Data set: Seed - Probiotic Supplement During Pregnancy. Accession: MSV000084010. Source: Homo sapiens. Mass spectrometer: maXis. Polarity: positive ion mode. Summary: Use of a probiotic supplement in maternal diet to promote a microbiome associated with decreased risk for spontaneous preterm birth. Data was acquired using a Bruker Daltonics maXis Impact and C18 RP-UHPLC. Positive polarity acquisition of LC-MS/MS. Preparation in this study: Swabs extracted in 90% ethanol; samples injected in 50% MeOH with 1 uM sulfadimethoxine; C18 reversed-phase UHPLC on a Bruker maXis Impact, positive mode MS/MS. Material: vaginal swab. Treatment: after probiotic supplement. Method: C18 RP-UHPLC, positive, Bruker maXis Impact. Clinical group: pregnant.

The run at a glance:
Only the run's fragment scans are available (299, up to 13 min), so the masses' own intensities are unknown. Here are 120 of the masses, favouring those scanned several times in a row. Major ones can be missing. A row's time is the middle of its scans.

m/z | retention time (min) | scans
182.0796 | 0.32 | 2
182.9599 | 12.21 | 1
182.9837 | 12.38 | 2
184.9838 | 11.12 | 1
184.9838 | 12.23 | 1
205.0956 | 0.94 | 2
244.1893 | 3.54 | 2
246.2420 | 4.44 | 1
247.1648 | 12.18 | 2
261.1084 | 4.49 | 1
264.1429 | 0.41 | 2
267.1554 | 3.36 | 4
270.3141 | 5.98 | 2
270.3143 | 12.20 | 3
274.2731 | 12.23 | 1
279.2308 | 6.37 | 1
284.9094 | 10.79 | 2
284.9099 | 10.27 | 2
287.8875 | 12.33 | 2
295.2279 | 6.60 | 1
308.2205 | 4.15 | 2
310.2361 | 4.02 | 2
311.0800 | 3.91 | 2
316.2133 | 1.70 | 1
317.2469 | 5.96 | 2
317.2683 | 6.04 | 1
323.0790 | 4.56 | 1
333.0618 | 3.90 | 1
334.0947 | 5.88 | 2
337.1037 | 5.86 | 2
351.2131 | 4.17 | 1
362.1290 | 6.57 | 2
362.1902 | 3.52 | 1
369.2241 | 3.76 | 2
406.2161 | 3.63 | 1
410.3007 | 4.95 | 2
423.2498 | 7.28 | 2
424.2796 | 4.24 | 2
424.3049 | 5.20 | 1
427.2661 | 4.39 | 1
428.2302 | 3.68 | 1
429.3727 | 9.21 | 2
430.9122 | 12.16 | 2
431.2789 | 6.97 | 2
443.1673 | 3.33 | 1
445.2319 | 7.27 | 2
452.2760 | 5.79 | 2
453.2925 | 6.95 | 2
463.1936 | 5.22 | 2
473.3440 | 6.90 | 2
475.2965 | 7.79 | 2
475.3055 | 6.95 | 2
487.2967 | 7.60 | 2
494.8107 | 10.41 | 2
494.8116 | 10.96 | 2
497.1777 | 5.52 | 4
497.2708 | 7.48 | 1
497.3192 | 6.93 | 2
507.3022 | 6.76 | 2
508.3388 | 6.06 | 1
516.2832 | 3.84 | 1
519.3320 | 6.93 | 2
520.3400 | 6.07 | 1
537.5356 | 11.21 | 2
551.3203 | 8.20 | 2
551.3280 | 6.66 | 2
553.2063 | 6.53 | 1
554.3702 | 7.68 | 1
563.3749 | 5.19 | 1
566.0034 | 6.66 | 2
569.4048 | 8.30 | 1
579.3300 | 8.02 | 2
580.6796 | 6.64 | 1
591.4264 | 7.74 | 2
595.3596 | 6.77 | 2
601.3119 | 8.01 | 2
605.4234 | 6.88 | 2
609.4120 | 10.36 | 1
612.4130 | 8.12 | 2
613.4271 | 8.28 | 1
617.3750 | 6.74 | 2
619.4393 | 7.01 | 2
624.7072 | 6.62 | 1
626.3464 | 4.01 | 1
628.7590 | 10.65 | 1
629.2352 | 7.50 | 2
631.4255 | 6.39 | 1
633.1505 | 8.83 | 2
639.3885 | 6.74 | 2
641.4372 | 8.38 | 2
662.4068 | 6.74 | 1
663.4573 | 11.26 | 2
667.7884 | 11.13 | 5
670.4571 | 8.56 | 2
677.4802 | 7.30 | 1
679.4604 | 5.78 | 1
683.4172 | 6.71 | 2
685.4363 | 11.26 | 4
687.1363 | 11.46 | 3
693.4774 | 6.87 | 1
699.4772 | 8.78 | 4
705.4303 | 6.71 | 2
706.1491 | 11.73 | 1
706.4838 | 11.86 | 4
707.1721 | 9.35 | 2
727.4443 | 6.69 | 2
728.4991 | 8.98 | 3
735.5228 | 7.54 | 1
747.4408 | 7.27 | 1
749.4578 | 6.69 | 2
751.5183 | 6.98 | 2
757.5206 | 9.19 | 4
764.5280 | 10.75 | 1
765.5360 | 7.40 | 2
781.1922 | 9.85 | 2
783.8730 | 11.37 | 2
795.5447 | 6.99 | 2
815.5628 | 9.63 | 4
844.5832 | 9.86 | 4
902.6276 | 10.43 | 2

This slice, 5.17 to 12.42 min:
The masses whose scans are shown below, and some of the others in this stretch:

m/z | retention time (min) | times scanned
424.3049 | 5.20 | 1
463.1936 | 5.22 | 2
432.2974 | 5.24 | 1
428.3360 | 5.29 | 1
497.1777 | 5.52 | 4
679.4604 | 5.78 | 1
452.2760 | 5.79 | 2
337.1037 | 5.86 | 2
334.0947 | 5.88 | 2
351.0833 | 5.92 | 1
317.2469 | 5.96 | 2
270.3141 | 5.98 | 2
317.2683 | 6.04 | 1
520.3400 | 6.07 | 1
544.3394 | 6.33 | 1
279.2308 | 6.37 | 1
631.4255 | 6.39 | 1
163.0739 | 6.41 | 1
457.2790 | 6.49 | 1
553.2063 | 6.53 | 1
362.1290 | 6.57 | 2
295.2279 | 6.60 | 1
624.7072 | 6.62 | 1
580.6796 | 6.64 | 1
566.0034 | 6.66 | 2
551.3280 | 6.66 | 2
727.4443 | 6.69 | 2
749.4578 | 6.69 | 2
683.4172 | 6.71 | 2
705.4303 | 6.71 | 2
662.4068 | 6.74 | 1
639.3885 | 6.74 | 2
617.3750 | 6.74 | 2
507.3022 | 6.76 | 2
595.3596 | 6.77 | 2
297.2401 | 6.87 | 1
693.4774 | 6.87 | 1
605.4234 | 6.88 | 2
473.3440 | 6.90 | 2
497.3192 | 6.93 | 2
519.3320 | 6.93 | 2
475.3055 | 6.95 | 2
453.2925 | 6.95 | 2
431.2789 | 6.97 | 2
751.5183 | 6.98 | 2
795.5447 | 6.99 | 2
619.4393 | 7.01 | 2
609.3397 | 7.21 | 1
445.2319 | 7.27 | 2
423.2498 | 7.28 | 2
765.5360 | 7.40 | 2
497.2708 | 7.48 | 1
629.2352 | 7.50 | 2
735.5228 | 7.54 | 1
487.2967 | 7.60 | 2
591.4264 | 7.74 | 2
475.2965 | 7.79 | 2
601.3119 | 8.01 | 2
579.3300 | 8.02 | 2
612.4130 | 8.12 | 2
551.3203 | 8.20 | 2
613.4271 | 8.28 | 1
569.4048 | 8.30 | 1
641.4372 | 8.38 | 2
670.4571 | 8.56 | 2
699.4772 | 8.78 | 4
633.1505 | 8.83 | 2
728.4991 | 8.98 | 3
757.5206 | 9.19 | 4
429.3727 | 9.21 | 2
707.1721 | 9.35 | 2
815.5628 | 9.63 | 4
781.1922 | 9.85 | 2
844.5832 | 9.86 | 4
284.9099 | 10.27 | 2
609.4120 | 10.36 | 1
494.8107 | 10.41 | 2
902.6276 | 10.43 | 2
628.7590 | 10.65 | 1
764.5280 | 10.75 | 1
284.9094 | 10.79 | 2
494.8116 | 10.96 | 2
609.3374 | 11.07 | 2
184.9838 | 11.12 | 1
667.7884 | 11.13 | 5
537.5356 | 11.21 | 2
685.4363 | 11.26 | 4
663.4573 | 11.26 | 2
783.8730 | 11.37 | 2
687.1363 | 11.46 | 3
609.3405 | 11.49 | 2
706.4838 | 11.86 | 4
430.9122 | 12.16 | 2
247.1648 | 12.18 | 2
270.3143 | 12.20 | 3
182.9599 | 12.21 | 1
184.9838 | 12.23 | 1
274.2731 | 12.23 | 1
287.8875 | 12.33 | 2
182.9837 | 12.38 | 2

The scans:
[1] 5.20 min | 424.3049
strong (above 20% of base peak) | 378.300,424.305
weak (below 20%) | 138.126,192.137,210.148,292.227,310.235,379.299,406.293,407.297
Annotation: Likely formula C24H41NO5 ([M+H]+, ion C24H42NO5+). Confidence 0.82.
Peak formulas, by exact mass: 138.126 = C9H16N+; 210.148 = C12H20NO2+; 292.227 = C18H30NO2+; 310.235 = C18H32NO3+; 378.300 = C23H40NO3+ loss of CH2O2; 406.293 = C24H40NO4+ loss of H2O; 424.305 = precursor

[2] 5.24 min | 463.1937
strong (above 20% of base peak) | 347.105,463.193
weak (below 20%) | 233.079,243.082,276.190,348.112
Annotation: Tentative composition C22H32NaO9+. A better scan would help confirm this.

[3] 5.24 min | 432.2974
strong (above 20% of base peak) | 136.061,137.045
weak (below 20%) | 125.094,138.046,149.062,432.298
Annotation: Likely formula C23H37N5O3 ([M+H]+, ion C23H38N5O3+). A better scan would help confirm this. Confidence 0.86.
Chance of each structure for C23H37N5O3 [M+H]+: 0.12 O=C(O)CCCCCCCCCCCCCCCCC(=O)Nc1ncnc2nc[nH]c12 (in silico); 0.88 other
Peak formulas, by exact mass: 136.061 = C5H6N5+; 137.045 = C5H5N4O+; 432.298 = precursor

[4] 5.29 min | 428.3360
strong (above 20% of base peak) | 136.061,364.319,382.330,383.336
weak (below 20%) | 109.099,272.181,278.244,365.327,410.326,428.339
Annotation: Tentative composition C24H46NO5+. A better scan would help confirm this. Confidence 0.72.
Peak formulas, by exact mass: 136.061 = C4H10NO4+; 364.319 = C23H42NO2+ loss of CH2O2 + H2O; 382.330 = C23H44NO3+ loss of CH2O2; 410.326 = C24H44NO4+ loss of H2O; 428.339 = precursor

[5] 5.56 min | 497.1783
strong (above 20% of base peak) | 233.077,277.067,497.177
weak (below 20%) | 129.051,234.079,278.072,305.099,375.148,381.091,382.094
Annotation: Likely formula C25H30O9 ([M+Na]+, ion C25H30NaO9+). Confidence 0.90. Class: Benzene and substituted derivatives.
Peak formulas, by exact mass: 129.051 = C4H10NaO3+; 233.077 = C11H14NaO4+; 277.067 = C12H14NaO6+; 305.099 = C14H18NaO6+; 375.148 = C20H23O7+; 381.091 = C19H18NaO7+; 497.177 = precursor

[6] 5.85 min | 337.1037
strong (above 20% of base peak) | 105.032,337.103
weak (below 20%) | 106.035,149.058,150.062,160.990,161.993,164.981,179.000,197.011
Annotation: Likely Diethylene glycol dibenzoate, O=C(OCCOCCOC(=O)c1ccccc1)c1ccccc1 (C18H18O5, [M+Na]+). Confidence 0.85. Class: Benzene and substituted derivatives.
Chance of each structure for C18H18O5 [M+Na]+: 0.85 Diethylene glycol dibenzoate, O=C(OCCOCCOC(=O)c1ccccc1)c1ccccc1; 0.15 other
Peak formulas, by exact mass: 149.058 = C7H10NaO2+; 337.103 = precursor

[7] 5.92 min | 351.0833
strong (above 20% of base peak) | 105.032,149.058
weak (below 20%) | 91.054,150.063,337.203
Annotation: Likely formula C18H16O6 ([M+Na]+, ion C18H16NaO6+). Confidence 0.89. Class: Benzene and substituted derivatives. A better scan would help confirm this.
Peak formulas, by exact mass: 91.054 = C7H7+; 149.058 = C7H10NaO2+

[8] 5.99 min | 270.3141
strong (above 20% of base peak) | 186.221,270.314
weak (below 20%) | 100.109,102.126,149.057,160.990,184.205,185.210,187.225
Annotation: The ion is C18H40N+. Confidence 0.97. Class: Organonitrogen compounds. A better scan would help confirm this.
Peak formulas, by exact mass: 184.205 = C12H26N+ loss of C6H14; 186.221 = C12H28N+ loss of C6H12; 270.314 = precursor

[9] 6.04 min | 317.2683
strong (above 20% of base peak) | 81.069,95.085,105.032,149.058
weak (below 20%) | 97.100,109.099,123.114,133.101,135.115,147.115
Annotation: The ion is C18H37O4+. Some main peaks are unassigned, so the spectrum may be mixed.

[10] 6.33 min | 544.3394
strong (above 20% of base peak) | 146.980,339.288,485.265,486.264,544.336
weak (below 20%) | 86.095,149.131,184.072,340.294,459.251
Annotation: The ion is C26H52NNaO7P+. Confidence 1.00. Class: Glycerophospholipids.
Peak formulas, by exact mass: 86.095 = C5H12N+; 459.251 = C21H41NaO7P+ loss of C5H11N; 485.265 = C23H43NaO7P+ loss of C3H9N; 486.264 = C22H42NNaO7P+ loss of C4H10; 544.336 = precursor

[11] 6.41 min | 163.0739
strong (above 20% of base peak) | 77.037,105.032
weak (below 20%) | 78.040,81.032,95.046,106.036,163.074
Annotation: Ranked ion formulas (unconfirmed): C10H11O2+, score 0.35.

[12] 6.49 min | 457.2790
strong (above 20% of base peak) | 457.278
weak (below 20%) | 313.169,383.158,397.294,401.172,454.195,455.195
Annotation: Tentative composition C22H42NaO8+. A better scan would help confirm this.

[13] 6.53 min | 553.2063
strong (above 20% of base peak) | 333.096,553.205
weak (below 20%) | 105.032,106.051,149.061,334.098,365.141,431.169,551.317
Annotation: Tentative composition C28H34NaO10+. A better scan would help confirm this. Confidence 0.71.
Chance of each structure for C28H34O10 [M+Na]+: 0.34 bis[2-(2-benzoyloxyethoxy)ethyl] hexanedioate, O=C(CCCCC(=O)OCCOCCOC(=O)c1ccccc1)OCCOCCOC(=O)c1ccccc1; 0.66 other
Peak formulas, by exact mass: 149.061 = C9H9O2+; 553.205 = precursor

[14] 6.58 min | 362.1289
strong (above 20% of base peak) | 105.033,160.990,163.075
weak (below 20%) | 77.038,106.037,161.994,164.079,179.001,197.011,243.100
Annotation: No annotation.

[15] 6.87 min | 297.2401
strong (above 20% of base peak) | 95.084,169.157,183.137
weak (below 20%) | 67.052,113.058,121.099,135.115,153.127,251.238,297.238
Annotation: Likely formula C18H32O3 ([M+H]+, ion C18H33O3+). Confidence 0.84.
Peak formulas, by exact mass: 67.052 = C5H7+; 113.058 = C6H9O2+; 135.115 = C10H15+; 153.127 = C10H17O+; 169.157 = C11H21O+; 183.137 = C11H19O2+; 251.238 = C17H31O+ loss of CH2O2

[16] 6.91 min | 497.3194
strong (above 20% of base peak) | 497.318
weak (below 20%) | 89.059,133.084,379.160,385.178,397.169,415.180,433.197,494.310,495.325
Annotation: Small ions: 89.059 C4H9O2+.

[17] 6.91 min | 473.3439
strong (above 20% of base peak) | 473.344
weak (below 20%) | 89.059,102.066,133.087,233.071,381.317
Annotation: Tentative composition C24H50NaO7+. A better scan would help confirm this. Confidence 0.72.
Chance of each structure for C24H50O7 [M+Na]+: 0.34 Hexaethylene glycol monododecyl ether, CCCCCCCCCCCCOCCOCCOCCOCCOCCOCCO; 0.66 other

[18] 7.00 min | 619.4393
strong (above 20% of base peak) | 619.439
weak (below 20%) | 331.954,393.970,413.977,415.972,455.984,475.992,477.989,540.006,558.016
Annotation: Tentative composition C31H64NaO10+. This ion alone may not settle the call.

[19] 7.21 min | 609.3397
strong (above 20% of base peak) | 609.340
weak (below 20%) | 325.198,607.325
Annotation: Tentative composition C34H50NaO8+.

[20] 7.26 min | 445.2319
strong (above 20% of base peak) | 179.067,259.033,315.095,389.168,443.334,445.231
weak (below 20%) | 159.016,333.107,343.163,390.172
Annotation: Tentative composition C20H39NaO7P+. Confidence 0.90.
Peak formulas, by exact mass: 179.067 = C8H12NaO3+; 259.033 = C8H13NaO6P+; 315.095 = C12H21NaO6P+; 333.107 = C12H23NaO7P+; 343.163 = C15H29NaO5P+; 389.168 = C16H31NaO7P+ loss of C4H8; 445.231 = precursor

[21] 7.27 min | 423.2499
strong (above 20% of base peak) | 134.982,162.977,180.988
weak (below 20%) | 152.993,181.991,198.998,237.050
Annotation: [M+H]+ of C20H39O7P; best candidate, uncertain: dibutyl 2-dibutoxyphosphorylbutanedioate, CCCCOC(=O)CC(C(=O)OCCCC)P(=O)(OCCCC)OCCCC. Confidence 0.64. Class: Organic phosphonic acids and derivatives.
Chance of each structure for C20H39O7P [M+H]+: 0.64 dibutyl 2-dibutoxyphosphorylbutanedioate, CCCCOC(=O)CC(C(=O)OCCCC)P(=O)(OCCCC)OCCCC; 0.36 other
Peak formulas, by exact mass: 134.982 = C3H4O4P+; 180.988 = C4H6O6P+; 237.050 = C8H14O6P+

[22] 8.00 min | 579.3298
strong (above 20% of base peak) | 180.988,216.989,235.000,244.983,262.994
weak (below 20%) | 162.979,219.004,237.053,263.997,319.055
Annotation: Likely formula C28H51O10P ([M+H]+, ion C28H52O10P+). Confidence 0.85.
Chance of each structure for C28H51O10P [M+H]+: 0.18 CCCCOC(=O)CC(C(=O)OCCCC)P(=O)(OCCCC)C(CC(=O)OCCCC)C(=O)OCCCC (in silico); 0.82 other
Peak formulas, by exact mass: 162.979 = C4H4O5P+; 180.988 = C4H6O6P+; 216.989 = C7H6O6P+; 219.004 = C7H8O6P+; 235.000 = C7H8O7P+; 244.983 = C8H6O7P+; 262.994 = C8H8O8P+

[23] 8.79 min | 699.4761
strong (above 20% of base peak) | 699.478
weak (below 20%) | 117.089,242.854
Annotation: Tentative composition C40H68NaO8+. A better scan would help confirm this.

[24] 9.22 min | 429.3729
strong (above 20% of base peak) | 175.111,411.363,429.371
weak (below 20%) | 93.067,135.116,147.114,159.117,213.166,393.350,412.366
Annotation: Likely formula C29H48O2 ([M+H]+, ion C29H49O2+). Confidence 0.84. Class: Steroids and steroid derivatives.
Chance of each structure for C29H48O2 [M+H]+: 0.23 CCC(CCC(C)C1CCC2C3C(=O)C=C4CC(O)CCC4(C)C3CCC12C)C(C)C; 0.10 6alpha-hydroxystigmast-4-en-3-one, CCC(CCC(C)C1CCC2C3CC(O)C4=CC(=O)CCC4(C)C3CCC12C)C(C)C; 0.05 CCC(CCC(C)C1CCC2C3C(C=O)=C4CC(O)CCC4(C)C3CCC12C)C(C)C; 0.62 other
Peak formulas, by exact mass: 135.116 = C10H15+; 159.117 = C12H15+; 175.111 = C12H15O+; 213.166 = C16H21+; 393.350 = C29H45+ loss of 2 H2O; 411.363 = C29H47O+ loss of H2O; 429.371 = precursor

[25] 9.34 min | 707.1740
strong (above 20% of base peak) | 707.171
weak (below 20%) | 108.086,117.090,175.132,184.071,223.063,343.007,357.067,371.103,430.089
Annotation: Reads as siloxane background ion. A better scan would help confirm this. Confidence 0.93.

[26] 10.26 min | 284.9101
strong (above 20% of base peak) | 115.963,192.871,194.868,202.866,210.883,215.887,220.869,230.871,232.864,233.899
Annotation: Reads as inorganic or metal-containing ion. Confidence 0.80.

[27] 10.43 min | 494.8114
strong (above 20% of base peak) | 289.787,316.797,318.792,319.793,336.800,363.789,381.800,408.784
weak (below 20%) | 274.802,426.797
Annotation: Reads as inorganic or metal-containing ion. Confidence 0.80.

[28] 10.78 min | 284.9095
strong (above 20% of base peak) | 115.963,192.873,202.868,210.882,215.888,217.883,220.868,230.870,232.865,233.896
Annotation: Reads as inorganic or metal-containing ion. Confidence 0.80.

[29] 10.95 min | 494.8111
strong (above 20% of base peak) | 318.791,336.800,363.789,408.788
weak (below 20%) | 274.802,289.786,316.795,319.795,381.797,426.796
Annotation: Reads as inorganic or metal-containing ion. Confidence 0.80.

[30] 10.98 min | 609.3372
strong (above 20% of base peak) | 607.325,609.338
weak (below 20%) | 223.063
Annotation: Tentative composition C34H50NaO8+. A better scan would help confirm this.

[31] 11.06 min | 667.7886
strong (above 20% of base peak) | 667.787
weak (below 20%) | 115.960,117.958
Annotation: Reads as inorganic or metal-containing ion. A better scan would help confirm this. Confidence 0.75.

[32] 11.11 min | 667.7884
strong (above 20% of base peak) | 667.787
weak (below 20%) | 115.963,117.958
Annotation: Reads as inorganic or metal-containing ion. A better scan would help confirm this. Confidence 0.77.

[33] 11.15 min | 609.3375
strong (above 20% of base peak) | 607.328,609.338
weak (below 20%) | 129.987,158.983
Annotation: Tentative composition C34H50NaO8+. A better scan would help confirm this.

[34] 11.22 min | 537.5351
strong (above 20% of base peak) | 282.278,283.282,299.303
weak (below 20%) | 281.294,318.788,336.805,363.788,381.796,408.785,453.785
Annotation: [M+H]+ of C34H68N2O2; a weak lead is N-[2-(hexadecanoylamino)ethyl]hexadecanamide, CCCCCCCCCCCCCCCC(=O)NCCNC(=O)CCCCCCCCCCCCCCC or something close to it. Confidence 0.66. Class: Fatty Acyls. A better scan would help confirm this.
Peak formulas, by exact mass: 281.294 = C18H37N2+; 282.278 = C18H36NO+; 299.303 = C18H39N2O+

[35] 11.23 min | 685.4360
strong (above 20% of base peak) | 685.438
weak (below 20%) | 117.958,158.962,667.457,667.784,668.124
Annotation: The ion is C42H63NaO4P+. This ion alone may not settle the call.

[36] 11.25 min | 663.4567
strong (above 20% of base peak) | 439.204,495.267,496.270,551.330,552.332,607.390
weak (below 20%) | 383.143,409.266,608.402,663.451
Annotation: [M+H]+ of C42H63O4P. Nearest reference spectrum Tris(2,4-di-tert-butylphenyl)phosphate, CC(C)(C)c1ccc(OP(=O)(Oc2ccc(C(C)(C)C)cc2C(C)(C)C)Oc2ccc(C(C)(C)C)cc2C(C)(C)C)c(C(C)(C)C)c1; the fit is partial, so an isomer is as likely. (Organic acids and derivatives / Organic phosphoric acids and derivatives).
Peak formulas, by exact mass: 383.143 = C22H24O4P+; 439.204 = C26H32O4P+; 495.267 = C30H40O4P+; 551.330 = C34H48O4P+; 607.390 = C38H56O4P+ loss of C4H8; 663.451 = precursor

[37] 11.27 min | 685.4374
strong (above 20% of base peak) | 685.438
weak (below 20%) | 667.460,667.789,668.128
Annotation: Comes out with scan 36, and the two masses fit one molecule, C42H63O4P, as [M+H]+ there and [M+Na]+ here. So this ion is probably C42H63NaO4P+.

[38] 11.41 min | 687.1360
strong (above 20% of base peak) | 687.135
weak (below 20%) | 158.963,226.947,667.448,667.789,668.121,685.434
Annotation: Reads as inorganic or metal-containing ion. A better scan would help confirm this. Confidence 0.73.

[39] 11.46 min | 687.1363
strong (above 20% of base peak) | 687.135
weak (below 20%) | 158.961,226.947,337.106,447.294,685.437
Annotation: Reads as inorganic or metal-containing ion. A better scan would help confirm this. Confidence 0.78.

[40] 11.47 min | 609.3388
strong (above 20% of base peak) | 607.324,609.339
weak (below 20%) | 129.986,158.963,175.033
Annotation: Tentative composition C34H50NaO8+. A better scan would help confirm this.

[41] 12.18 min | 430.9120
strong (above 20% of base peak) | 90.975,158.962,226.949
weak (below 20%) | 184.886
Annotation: Reads as salt cluster ion. Confidence 0.80.

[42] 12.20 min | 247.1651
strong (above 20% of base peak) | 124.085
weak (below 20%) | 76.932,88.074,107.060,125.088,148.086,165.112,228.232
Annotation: Tentative composition C12H19N6+. Confidence 0.74.
Peak formulas, by exact mass: 107.060 = C6H7N2+; 124.085 = C6H10N3+; 148.086 = C8H10N3+ loss of C4H9N3; 165.112 = C8H13N4+ loss of C4H6N2

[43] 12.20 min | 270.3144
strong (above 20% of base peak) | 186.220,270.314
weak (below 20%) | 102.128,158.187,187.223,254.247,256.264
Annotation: The ion is C18H40N+. A better scan would help confirm this.

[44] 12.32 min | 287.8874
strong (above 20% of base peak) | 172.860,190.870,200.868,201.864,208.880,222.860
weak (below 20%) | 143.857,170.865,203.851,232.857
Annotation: Reads as inorganic or metal-containing ion. Confidence 0.80.

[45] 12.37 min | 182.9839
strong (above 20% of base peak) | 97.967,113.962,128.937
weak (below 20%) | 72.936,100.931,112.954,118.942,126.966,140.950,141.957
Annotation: Reads as inorganic or metal-containing ion. Confidence 0.80.

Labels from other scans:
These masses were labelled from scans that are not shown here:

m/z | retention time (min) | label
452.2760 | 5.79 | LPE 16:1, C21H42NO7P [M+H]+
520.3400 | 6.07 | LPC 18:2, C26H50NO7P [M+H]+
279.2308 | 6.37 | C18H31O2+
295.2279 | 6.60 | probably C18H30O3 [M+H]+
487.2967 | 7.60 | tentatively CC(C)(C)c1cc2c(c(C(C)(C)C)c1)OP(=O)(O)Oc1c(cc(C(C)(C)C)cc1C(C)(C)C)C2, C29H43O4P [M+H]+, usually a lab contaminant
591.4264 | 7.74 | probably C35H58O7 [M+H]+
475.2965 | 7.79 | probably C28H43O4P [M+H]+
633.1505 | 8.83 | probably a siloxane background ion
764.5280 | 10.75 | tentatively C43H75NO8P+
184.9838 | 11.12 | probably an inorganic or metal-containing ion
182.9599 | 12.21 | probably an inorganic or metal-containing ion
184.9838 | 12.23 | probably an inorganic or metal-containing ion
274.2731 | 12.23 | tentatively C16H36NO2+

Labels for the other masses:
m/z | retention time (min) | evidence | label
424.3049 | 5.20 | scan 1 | probably C24H41NO5 [M+H]+
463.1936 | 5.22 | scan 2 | tentatively C22H32NaO9+
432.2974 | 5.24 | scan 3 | probably C23H37N5O3 [M+H]+
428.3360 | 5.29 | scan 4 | tentatively C24H46NO5+
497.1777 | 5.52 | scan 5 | probably C25H30O9 [M+Na]+
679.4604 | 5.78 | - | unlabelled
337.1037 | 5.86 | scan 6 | likely Diethylene glycol dibenzoate, C18H18O5 [M+Na]+, usually a lab contaminant
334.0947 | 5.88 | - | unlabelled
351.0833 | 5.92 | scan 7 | probably C18H16O6 [M+Na]+
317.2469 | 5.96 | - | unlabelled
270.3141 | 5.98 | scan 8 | probably C18H40N+
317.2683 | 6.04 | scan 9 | probably C18H37O4+ (the spectrum may be mixed)
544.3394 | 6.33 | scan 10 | C26H52NNaO7P+
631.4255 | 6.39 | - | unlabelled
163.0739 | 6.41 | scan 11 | unlabelled
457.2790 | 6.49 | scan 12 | tentatively C22H42NaO8+
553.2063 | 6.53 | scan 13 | tentatively C28H34NaO10+
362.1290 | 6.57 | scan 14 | unlabelled
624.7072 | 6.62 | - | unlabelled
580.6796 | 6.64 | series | likely a PEG-type polymer or detergent, in a series with steps of C2H4O
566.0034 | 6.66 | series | likely a PEG-type polymer or detergent, in a series with steps of C2H4O
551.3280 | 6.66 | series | likely a PEG-type polymer or detergent, in a series with steps of C2H4O
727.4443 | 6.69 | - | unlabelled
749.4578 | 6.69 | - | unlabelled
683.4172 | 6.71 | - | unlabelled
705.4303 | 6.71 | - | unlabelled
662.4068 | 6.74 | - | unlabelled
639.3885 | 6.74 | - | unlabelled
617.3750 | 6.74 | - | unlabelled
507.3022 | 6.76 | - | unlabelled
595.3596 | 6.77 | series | likely a PEG-type polymer or detergent, in a series with steps of C2H4O
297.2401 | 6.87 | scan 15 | probably C18H32O3 [M+H]+
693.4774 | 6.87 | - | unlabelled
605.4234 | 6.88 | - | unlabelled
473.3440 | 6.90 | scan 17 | tentatively C24H50NaO7+
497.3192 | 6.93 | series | likely a PEG-type polymer or detergent, in a series with steps of C2H4O
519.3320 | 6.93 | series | likely a PEG-type polymer or detergent, in a series with steps of C2H4O
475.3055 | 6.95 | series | likely a PEG-type polymer or detergent, in a series with steps of C2H4O
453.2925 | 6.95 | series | likely a PEG-type polymer or detergent, in a series with steps of C2H4O
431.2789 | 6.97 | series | likely a PEG-type polymer or detergent, in a series with steps of C2H4O
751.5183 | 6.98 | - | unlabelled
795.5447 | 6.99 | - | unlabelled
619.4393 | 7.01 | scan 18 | tentatively C31H64NaO10+
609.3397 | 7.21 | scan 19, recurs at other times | tentatively C34H50NaO8+ (perhaps background, or a peak's tail)
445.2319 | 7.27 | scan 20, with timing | probably [M+Na]+ of the molecule that gives 423.2498 (tentatively dibutyl 2-dibutoxyphosphorylbutanedioate), usually a lab contaminant
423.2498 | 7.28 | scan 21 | tentatively dibutyl 2-dibutoxyphosphorylbutanedioate, C20H39O7P [M+H]+, usually a lab contaminant
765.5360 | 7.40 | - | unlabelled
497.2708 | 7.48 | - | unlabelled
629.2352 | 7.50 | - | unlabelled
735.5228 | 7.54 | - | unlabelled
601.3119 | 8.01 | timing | probably [M+Na]+ of the molecule that gives 579.3300 (C28H51O10P)
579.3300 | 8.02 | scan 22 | probably C28H51O10P [M+H]+
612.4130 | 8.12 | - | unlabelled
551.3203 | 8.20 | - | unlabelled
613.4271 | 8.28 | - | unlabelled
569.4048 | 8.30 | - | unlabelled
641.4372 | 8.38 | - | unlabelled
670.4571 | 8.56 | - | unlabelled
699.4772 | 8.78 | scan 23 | tentatively C40H68NaO8+
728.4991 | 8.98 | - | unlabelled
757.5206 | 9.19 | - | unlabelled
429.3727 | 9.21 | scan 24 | probably C29H48O2 [M+H]+
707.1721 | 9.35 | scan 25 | probably a siloxane background ion
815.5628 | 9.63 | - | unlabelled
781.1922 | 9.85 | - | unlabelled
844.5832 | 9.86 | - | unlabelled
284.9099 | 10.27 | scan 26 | probably an inorganic or metal-containing ion
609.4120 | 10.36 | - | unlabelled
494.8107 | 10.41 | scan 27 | probably an inorganic or metal-containing ion
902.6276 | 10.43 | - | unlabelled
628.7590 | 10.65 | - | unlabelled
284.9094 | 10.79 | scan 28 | probably an inorganic or metal-containing ion
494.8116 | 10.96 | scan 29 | probably an inorganic or metal-containing ion
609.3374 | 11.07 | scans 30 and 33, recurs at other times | tentatively C34H50NaO8+ (perhaps background, or a peak's tail)
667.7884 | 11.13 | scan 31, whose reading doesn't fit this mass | unlabelled
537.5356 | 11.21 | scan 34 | tentatively N-[2-(hexadecanoylamino)ethyl]hexadecanamide or an isomer, C34H68N2O2 [M+H]+, usually a lab contaminant
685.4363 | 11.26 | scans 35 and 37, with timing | probably [M+Na]+ of the molecule that gives 663.4573 (tentatively Tris(2,4-di-tert-butylphenyl)phosphate or an isomer), usually a lab contaminant
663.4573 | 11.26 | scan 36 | tentatively Tris(2,4-di-tert-butylphenyl)phosphate or an isomer, C42H63O4P [M+H]+, usually a lab contaminant
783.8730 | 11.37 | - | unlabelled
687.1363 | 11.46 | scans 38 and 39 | probably an inorganic or metal-containing ion
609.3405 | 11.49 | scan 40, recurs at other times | tentatively C34H50NaO8+ (perhaps background, or a peak's tail)
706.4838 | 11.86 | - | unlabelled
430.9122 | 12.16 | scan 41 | probably a salt cluster ion
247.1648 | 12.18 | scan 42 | tentatively C12H19N6+
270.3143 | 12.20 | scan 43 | probably C18H40N+
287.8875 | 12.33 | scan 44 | probably an inorganic or metal-containing ion
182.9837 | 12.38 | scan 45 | probably an inorganic or metal-containing ion

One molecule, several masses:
- At 7.28 min, 2 masses probably come from one molecule, tentatively dibutyl 2-dibutoxyphosphorylbutanedioate (C20H39O7P), usually a lab contaminant: 423.2498 [M+H]+ and 445.2319 [M+Na]+.
- At 8.02 min, 2 masses probably come from one molecule, C28H51O10P: 579.3300 [M+H]+ and 601.3119 [M+Na]+.
- At 11.26 min, 2 masses probably come from one molecule, tentatively Tris(2,4-di-tert-butylphenyl)phosphate or an isomer (C42H63O4P), usually a lab contaminant: 663.4573 [M+H]+ and 685.4363 [M+Na]+.